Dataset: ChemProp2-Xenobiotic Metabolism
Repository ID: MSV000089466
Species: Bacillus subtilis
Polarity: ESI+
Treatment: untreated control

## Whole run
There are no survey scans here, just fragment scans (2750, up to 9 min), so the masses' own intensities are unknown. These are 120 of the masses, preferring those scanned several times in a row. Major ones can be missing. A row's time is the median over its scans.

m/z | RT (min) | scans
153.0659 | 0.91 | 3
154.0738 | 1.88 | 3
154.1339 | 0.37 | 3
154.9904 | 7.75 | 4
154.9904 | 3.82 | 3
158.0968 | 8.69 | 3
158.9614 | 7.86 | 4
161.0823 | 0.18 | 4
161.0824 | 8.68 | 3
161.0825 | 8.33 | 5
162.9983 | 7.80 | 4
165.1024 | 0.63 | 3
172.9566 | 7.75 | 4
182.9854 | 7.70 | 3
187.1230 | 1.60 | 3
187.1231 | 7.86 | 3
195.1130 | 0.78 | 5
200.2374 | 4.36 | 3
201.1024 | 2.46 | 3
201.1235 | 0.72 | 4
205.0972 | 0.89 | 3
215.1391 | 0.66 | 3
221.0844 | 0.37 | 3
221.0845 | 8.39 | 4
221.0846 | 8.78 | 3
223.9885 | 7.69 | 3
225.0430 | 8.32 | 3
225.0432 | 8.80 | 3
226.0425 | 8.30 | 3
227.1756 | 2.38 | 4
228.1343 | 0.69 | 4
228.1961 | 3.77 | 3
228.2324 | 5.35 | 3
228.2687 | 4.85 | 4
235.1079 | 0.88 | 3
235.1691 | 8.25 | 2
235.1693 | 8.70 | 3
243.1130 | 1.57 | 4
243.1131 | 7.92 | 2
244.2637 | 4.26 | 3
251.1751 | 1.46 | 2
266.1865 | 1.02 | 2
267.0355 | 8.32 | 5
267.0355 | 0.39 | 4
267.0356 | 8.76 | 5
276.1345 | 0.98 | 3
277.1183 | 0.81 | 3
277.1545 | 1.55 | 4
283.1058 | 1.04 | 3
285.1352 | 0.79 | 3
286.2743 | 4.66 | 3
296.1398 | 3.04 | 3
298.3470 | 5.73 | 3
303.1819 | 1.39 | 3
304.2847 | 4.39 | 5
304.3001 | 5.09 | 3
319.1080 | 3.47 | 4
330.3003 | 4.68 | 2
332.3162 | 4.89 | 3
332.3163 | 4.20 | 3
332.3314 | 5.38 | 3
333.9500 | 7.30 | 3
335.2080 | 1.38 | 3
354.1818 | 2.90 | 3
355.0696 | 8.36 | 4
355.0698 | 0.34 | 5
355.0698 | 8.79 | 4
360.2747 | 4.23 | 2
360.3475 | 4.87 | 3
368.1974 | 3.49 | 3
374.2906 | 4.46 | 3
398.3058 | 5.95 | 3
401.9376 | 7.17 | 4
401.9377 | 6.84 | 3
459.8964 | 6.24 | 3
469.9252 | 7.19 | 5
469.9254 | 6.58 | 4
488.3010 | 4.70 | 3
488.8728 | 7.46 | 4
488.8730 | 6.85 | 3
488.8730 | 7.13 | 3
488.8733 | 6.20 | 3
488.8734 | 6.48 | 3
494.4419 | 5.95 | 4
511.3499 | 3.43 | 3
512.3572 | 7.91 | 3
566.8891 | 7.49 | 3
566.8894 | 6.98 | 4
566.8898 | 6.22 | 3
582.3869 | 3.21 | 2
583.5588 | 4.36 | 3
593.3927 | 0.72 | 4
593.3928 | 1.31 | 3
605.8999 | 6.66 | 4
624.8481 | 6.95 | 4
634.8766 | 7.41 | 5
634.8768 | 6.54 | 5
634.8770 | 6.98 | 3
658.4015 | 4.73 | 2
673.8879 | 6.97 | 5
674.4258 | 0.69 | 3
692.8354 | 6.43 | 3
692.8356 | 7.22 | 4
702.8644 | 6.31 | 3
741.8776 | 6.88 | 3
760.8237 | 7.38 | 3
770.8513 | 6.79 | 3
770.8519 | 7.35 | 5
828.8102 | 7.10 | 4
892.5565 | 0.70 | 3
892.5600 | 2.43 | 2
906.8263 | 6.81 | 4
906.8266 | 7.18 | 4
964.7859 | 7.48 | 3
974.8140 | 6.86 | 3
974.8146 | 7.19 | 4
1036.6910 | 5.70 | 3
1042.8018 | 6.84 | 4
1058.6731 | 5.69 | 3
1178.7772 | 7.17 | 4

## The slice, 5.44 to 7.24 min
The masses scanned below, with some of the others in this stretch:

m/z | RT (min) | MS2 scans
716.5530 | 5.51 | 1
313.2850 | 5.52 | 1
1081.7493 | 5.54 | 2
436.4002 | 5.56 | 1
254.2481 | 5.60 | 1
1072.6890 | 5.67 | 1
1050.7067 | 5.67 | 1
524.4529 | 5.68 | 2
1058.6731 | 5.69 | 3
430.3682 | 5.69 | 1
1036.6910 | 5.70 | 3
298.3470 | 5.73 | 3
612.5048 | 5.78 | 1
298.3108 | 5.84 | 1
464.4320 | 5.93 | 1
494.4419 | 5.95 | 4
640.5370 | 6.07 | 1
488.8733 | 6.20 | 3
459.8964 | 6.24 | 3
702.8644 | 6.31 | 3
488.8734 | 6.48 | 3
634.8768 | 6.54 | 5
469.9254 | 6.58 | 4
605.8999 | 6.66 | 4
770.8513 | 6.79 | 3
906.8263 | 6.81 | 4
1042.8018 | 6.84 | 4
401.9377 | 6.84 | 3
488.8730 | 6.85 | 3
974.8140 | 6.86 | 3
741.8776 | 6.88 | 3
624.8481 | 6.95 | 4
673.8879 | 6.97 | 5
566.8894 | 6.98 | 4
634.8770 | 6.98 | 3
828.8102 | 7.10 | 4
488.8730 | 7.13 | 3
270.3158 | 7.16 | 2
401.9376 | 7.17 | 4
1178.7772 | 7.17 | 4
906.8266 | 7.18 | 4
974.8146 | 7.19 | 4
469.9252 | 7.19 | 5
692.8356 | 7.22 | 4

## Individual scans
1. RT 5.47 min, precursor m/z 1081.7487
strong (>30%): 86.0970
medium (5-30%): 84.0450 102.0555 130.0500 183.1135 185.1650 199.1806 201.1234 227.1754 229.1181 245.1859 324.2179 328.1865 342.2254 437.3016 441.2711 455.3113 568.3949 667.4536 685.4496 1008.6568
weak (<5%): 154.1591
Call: C55H101N8O13+; most likely C55H97N7O13 as [M+NH4]+. No structure assigned. Estimated probability 0.94. Likely class: Peptidomimetics.
Assigned peaks: 84.0450: C4H6NO+ | 86.0970: C5H12N+ | 102.0555: C4H8NO2+ | 130.0500: C5H8NO3+ | 154.1591: C10H20N+ | 183.1135: C9H15N2O2+ | 185.1650: C10H21N2O+ | 199.1806: C11H23N2O+ | 201.1234: C9H17N2O3+ | 227.1754: C12H23N2O2+ | 229.1181: C10H17N2O4+ | 245.1859: C12H25N2O3+ | 324.2179: C18H30NO4+ | 342.2254: C14H28N7O3+ | 437.3016: C24H41N2O5+

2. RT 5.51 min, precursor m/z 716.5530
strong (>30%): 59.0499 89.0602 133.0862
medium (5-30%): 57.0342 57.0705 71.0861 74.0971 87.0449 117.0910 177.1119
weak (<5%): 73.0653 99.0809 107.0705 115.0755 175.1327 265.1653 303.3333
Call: C36H78NO12+; most likely C36H74O12 as [M+NH4]+. No structure assigned. Estimated probability 0.96. Likely class: Organooxygen compounds.
Assigned peaks: 57.0342: C3H5O+ | 57.0705: C4H9+ | 59.0499: C3H7O+ | 71.0861: C5H11+ | 87.0449: C4H7O2+ | 89.0602: C4H9O2+ | 115.0755: C6H11O2+ | 117.0910: C6H13O2+ | 133.0862: C6H13O3+ | 177.1119: C8H17O4+
Candidates for C36H74O12 [M+NH4]+, with the chance of each: CCCCCCCCCCCCCCOCCOCCOCCOCCOCCOCCOCCOCCOCCOCCOCCO: 44% | not listed: 56%

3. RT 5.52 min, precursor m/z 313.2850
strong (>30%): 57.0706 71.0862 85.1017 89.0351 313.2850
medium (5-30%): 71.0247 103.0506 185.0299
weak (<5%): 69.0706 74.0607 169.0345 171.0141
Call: C18H37N2O2+; most likely C18H36N2O2 as [M+H]+. No structure assigned. Estimated probability 0.97.
Assigned peaks: 57.0706: C4H9+ | 71.0247: C2H3N2O+ | 71.0862: C5H11+ | 85.1017: C6H13+ | 89.0351: C2H5N2O2+ | 103.0506: C3H7N2O2+ | 313.2850: C18H37N2O2+ precursor

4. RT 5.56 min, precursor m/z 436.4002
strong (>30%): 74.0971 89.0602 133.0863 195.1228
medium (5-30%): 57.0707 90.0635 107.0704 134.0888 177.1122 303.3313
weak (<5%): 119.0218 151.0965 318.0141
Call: The ion is C24H54NO5+. Estimated probability 0.99. Likely class: Organooxygen compounds.
Assigned peaks: 57.0707: C4H9+ | 107.0704: C4H11O3+ | 151.0965: C6H15O4+ | 195.1228: C8H19O5+

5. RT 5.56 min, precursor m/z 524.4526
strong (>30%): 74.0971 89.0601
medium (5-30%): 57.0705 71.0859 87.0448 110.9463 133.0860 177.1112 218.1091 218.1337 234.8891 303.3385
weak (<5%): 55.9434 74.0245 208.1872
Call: The ion is C28H62NO7+. Estimated probability 0.97. Likely class: Organooxygen compounds.
Assigned peaks: 57.0705: C4H9+ | 71.0859: C5H11+ | 87.0448: C4H7O2+

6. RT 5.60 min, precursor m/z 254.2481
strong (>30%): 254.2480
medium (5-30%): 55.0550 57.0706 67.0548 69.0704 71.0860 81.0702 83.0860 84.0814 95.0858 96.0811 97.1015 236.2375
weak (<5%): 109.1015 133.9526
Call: The ion is C16H32NO+. Estimated probability 1.00.
Assigned peaks: 55.0550: C4H7+ | 57.0706: C4H9+ | 67.0548: C5H7+ | 69.0704: C5H9+ | 71.0860: C5H11+ | 81.0702: C6H9+ | 83.0860: C6H11+ | 84.0814: C5H10N+ | 95.0858: C7H11+ | 96.0811: C6H10N+ | 97.1015: C7H13+ | 109.1015: C8H13+ | 236.2375: C16H30N+ (H2O lost) | 254.2480: C16H32NO+ precursor

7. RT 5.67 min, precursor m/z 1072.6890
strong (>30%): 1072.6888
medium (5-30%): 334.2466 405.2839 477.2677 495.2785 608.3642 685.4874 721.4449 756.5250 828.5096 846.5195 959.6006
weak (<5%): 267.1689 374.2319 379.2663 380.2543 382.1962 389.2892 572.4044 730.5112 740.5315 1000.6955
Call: [M+Na]+ of C54H95N7O13; a weak lead is CC(C)CCCCCCCCCCC1CC(O)=NC(CCC(=O)O)C(O)=NC(CC(C)C)C(O)=NC(CC(C)C)C(O)=NC(CC(C)C)C(O)=NC(CC(=O)O)C(O)=NC(CC(C)C)C(O)=NC(C(C)C)C(=O)O1 or something close to it. Estimated probability 0.51. Likely class: Peptidomimetics.
Assigned peaks: 267.1689: C12H24N2NaO3+ | 379.2663: C15H35N6O5+ | 389.2892: C20H38N4NaO2+ | 1072.6888: C54H95N7NaO13+ precursor

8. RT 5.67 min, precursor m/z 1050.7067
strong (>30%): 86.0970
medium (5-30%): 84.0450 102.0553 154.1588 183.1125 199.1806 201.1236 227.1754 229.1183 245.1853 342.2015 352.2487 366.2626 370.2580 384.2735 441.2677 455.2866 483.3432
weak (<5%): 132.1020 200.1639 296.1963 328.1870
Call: Comes out with scan 7, and together they fit one molecule, C54H95N7O13, as [M+Na]+ there and [M+H]+ here. The ion is then C54H96N7O13+.
Assigned peaks: 84.0450: C4H6NO+ | 86.0970: C5H12N+ | 102.0553: C4H8NO2+ | 132.1020: C6H14NO2+ | 154.1588: C10H20N+ | 183.1125: C9H15N2O2+ | 199.1806: C11H23N2O+ | 201.1236: C9H17N2O3+ | 227.1754: C12H23N2O2+ | 229.1183: C10H17N2O4+ | 328.1870: C15H26N3O5+ | 342.2015: C14H26N6O4+• | 352.2487: C20H34NO4+ | 366.2626: C17H32N7O2+ | 384.2735: C17H34N7O3+ | 441.2677: C16H37N6O8+ | 483.3432: C26H47N2O6+
Candidates for C54H95N7O13 [M+H]+, with the chance of each: CC(C)CCCCCCCCCC1CC(=O)NC(CCC(=O)O)C(=O)NC(CC(C)C)C(=O)NC(CC(C)C)C(=O)NC(CC(C)C)C(=O)NC(CC(=O)O)C(=O)NC(CC(C)C)C(=O)NC(CC(C)C)C(=O)O1 (in silico): 19% | [Ile4,7]Surfactin, CCCCCCCCCCCCC1CC(=O)NC(CCC(=O)O)C(=O)NC(CC(C)C)C(=O)NC(CC(C)C)C(=O)NC(C(C)CC)C(=O)NC(CC(=O)O)C(=O)NC(CC(C)C)C(=O)NC(C(C)CC)C(=O)O1: 3% | not listed: 78%

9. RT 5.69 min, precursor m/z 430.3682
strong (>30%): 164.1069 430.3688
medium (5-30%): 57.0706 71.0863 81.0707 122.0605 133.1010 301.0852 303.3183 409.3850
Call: The ion is C28H48NO2+. Estimated probability 1.00.
Assigned peaks: 57.0706: C4H9+ | 71.0863: C5H11+ | 81.0707: C6H9+ | 122.0605: C7H8NO+ | 133.1010: C10H13+ | 164.1069: C10H14NO+ | 430.3688: C28H48NO2+ precursor

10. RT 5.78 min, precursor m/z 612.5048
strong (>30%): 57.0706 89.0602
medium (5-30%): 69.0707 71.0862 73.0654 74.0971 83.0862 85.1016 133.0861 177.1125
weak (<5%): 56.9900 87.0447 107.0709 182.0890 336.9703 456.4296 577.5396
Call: [M+NH4]+ of C32H66O9; a weak lead is CCCCCCCCCCCCOCCOCCOCCOCCOCCOCCOCCOCCOCCCC or something close to it. Estimated probability 0.64. Likely class: Organooxygen compounds.
Assigned peaks: 57.0706: C4H9+ | 69.0707: C5H9+ | 71.0862: C5H11+ | 73.0654: C4H9O+ | 83.0862: C6H11+ | 85.1016: C6H13+

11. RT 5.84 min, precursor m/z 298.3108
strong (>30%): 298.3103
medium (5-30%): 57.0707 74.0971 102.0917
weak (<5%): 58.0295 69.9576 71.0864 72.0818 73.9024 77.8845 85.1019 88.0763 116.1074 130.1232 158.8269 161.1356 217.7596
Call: [M+H]+ of C19H39NO; a weak lead is N,N-diethylpentadecanamide, CCCCCCCCCCCCCCC(=O)N(CC)CC or something close to it. Estimated probability 0.51. Likely class: Fatty Acyls.
Assigned peaks: 57.0707: C4H9+ | 58.0295: C2H4NO+ | 71.0864: C5H11+ | 72.0818: C4H10N+ | 74.0971: C4H12N+ | 85.1019: C6H13+ | 88.0763: C4H10NO+ | 102.0917: C5H12NO+ | 116.1074: C6H14NO+ | 130.1232: C7H16NO+ | 298.3103: C19H40NO+ precursor
Candidates for C19H39NO [M+H]+, with the chance of each: N,N-diethylpentadecanamide, CCCCCCCCCCCCCCC(=O)N(CC)CC: 38% | not listed: 62%

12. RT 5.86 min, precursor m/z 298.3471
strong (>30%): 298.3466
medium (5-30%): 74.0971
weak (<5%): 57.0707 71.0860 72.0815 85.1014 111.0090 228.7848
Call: The ion is C20H44N+. Estimated probability 1.00. Likely class: Organonitrogen compounds.
Assigned peaks: 57.0707: C4H9+ | 71.0860: C5H11+ | 72.0815: C4H10N+ | 74.0971: C4H12N+ | 85.1014: C6H13+ | 298.3466: C20H44N+ precursor

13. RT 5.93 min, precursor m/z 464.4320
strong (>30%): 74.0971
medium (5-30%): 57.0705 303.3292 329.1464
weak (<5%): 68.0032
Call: Fragments with one fitting formula: 74.0971 C4H12N+, 57.0705 C4H9+. No confident formula. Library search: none.

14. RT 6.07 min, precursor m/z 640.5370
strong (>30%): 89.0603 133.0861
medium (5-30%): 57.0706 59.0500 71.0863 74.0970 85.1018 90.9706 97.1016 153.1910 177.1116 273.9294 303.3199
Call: [M+NH4]+ of C34H70O9; a weak lead is CCCCCCCCCCCCCCCCCCOCCOCCOCCOCCOCCOCCOCCOCCO or something close to it. Estimated probability 0.60. Likely class: Organooxygen compounds.
Assigned peaks: 57.0706: C4H9+ | 59.0500: C3H7O+ | 71.0863: C5H11+ | 85.1018: C6H13+ | 97.1016: C7H13+

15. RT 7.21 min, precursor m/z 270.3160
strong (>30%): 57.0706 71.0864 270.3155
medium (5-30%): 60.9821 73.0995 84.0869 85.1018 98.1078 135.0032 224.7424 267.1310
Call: The ion is C18H40N+. Estimated probability 0.97. Likely class: Organonitrogen compounds. A better scan would help confirm this.
Assigned peaks: 57.0706: C4H9+ | 71.0864: C5H11+ | 85.1018: C6H13+ | 270.3155: C18H40N+ precursor

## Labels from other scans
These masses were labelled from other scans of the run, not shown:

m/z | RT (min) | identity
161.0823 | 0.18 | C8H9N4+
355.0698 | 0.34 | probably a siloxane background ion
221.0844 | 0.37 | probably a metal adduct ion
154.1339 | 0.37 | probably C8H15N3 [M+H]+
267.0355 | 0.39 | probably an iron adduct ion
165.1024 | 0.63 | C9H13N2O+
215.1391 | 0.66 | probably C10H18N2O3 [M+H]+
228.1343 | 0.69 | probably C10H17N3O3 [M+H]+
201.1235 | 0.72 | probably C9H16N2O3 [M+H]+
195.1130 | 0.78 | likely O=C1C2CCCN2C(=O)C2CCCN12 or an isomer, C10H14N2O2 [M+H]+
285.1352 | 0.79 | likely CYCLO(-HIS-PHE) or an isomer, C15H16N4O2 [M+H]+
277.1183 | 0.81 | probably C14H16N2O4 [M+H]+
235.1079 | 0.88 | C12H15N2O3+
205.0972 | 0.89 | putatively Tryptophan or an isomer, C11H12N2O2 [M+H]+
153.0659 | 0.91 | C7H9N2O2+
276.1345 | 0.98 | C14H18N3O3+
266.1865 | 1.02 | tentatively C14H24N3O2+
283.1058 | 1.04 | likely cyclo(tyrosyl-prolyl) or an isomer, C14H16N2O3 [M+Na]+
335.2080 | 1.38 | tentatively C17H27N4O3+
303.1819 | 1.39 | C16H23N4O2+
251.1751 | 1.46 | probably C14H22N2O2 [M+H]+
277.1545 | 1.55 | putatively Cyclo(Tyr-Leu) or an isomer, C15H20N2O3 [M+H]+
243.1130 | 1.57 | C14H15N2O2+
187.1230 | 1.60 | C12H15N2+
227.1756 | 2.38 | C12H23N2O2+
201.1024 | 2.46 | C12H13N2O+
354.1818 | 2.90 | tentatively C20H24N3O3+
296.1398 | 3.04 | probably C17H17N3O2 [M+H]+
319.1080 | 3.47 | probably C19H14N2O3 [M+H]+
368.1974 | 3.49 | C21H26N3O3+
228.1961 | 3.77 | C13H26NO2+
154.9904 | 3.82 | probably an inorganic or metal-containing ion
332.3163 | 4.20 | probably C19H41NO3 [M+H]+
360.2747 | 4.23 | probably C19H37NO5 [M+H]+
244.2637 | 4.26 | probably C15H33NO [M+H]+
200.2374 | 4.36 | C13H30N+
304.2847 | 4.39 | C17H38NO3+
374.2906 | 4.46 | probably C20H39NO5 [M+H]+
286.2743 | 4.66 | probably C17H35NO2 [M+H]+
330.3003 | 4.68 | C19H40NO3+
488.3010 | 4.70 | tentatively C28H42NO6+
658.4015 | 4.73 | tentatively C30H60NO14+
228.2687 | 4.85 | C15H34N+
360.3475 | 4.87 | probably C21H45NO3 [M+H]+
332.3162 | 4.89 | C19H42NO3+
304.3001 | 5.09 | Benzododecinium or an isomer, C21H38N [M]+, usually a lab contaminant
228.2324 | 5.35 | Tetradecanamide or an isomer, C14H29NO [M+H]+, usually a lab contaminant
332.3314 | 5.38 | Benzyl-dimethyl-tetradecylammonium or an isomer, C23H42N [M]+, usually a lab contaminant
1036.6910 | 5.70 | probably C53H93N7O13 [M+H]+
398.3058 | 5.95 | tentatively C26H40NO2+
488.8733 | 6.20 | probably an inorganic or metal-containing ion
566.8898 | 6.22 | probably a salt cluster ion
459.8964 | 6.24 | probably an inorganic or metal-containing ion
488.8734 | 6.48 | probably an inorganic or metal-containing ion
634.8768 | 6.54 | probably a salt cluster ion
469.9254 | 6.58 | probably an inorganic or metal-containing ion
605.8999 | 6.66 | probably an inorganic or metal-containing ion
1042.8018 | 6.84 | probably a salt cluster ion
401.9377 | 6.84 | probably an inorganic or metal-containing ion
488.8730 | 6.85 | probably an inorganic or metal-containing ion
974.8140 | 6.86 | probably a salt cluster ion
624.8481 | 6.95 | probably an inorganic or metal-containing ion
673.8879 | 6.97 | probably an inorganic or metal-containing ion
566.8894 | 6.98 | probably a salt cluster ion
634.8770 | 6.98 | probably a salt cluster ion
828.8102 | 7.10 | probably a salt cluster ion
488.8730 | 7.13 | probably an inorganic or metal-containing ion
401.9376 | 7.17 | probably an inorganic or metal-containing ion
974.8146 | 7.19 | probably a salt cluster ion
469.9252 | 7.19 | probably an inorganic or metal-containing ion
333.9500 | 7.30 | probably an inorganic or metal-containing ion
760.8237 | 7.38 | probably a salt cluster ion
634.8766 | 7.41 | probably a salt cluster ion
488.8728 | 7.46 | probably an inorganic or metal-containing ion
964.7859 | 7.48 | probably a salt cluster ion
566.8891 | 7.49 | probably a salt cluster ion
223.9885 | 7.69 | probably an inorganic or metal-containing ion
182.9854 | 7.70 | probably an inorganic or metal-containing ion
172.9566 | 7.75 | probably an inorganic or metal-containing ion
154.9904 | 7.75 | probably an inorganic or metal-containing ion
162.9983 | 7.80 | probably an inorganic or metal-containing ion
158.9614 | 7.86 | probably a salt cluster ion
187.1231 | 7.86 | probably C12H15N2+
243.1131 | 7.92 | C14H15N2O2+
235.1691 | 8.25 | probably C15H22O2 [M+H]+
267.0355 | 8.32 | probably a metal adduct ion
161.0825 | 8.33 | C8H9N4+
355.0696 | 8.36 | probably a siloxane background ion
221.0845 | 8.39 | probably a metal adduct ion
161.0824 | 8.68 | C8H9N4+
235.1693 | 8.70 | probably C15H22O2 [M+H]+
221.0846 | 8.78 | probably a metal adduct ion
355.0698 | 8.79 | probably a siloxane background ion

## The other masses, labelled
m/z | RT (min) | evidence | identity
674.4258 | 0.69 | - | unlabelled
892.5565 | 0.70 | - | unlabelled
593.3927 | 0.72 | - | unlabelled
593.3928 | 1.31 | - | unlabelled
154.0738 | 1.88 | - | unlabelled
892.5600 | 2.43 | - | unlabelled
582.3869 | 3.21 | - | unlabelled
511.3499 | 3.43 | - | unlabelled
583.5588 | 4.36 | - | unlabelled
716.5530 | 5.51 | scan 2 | probably C36H74O12 [M+NH4]+, in a PEG-type series, so probably a contaminant
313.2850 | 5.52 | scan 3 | probably C18H36N2O2 [M+H]+
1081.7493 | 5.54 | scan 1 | probably C55H97N7O13 [M+NH4]+
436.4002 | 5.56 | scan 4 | C24H54NO5+
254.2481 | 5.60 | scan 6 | C16H32NO+
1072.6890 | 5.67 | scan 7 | tentatively CC(C)CCCCCCCCCCC1CC(O)=NC(CCC(=O)O)C(O)=NC(CC(C)C)C(O)=NC(CC(C)C)C(O)=NC(CC(C)C)C(O)=NC(CC(=O)O)C(O)=NC(CC(C)C)C(O)=NC(C(C)C)C(=O)O1 or an isomer, C54H95N7O13 [M+Na]+
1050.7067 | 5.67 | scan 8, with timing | probably [M+H]+ of the molecule that gives 1072.6890 (C54H95N7O13)
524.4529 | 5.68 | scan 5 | C28H62NO7+
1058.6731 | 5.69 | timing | probably [M+Na]+ of the molecule that gives 1036.6910 (C53H93N7O13)
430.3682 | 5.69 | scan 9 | C28H48NO2+
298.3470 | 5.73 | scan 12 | C20H44N+
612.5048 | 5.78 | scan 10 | tentatively CCCCCCCCCCCCOCCOCCOCCOCCOCCOCCOCCOCCOCCCC or an isomer, C32H66O9 [M+NH4]+, usually a lab contaminant
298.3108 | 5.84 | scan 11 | tentatively N,N-diethylpentadecanamide or an isomer, C19H39NO [M+H]+, usually a lab contaminant
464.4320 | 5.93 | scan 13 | unlabelled
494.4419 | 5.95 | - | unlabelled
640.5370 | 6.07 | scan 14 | tentatively CCCCCCCCCCCCCCCCCCOCCOCCOCCOCCOCCOCCOCCOCCO or an isomer, C34H70O9 [M+NH4]+, usually a lab contaminant
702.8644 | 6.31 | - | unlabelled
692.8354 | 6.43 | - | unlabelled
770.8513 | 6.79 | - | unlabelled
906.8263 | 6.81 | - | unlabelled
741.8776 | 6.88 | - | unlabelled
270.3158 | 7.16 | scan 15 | probably C18H40N+
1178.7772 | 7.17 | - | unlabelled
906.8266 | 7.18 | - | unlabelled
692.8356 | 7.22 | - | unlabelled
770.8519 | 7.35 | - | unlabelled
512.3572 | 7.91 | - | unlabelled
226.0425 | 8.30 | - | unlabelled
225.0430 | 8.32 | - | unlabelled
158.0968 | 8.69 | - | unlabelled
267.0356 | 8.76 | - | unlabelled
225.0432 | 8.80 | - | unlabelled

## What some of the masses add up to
- At 5.67 min, 2 masses probably come from one molecule, tentatively CC(C)CCCCCCCCCCC1CC(O)=NC(CCC(=O)O)C(O)=NC(CC(C)C)C(O)=NC(CC(C)C)C(O)=NC(CC(C)C)C(O)=NC(CC(=O)O)C(O)=NC(CC(C)C)C(O)=NC(C(C)C)C(=O)O1 or an isomer (C54H95N7O13): 1072.6890 [M+Na]+ and 1050.7067 [M+H]+.
- At 5.70 min, 2 masses probably come from one molecule, C53H93N7O13: 1036.6910 [M+H]+ and 1058.6731 [M+Na]+.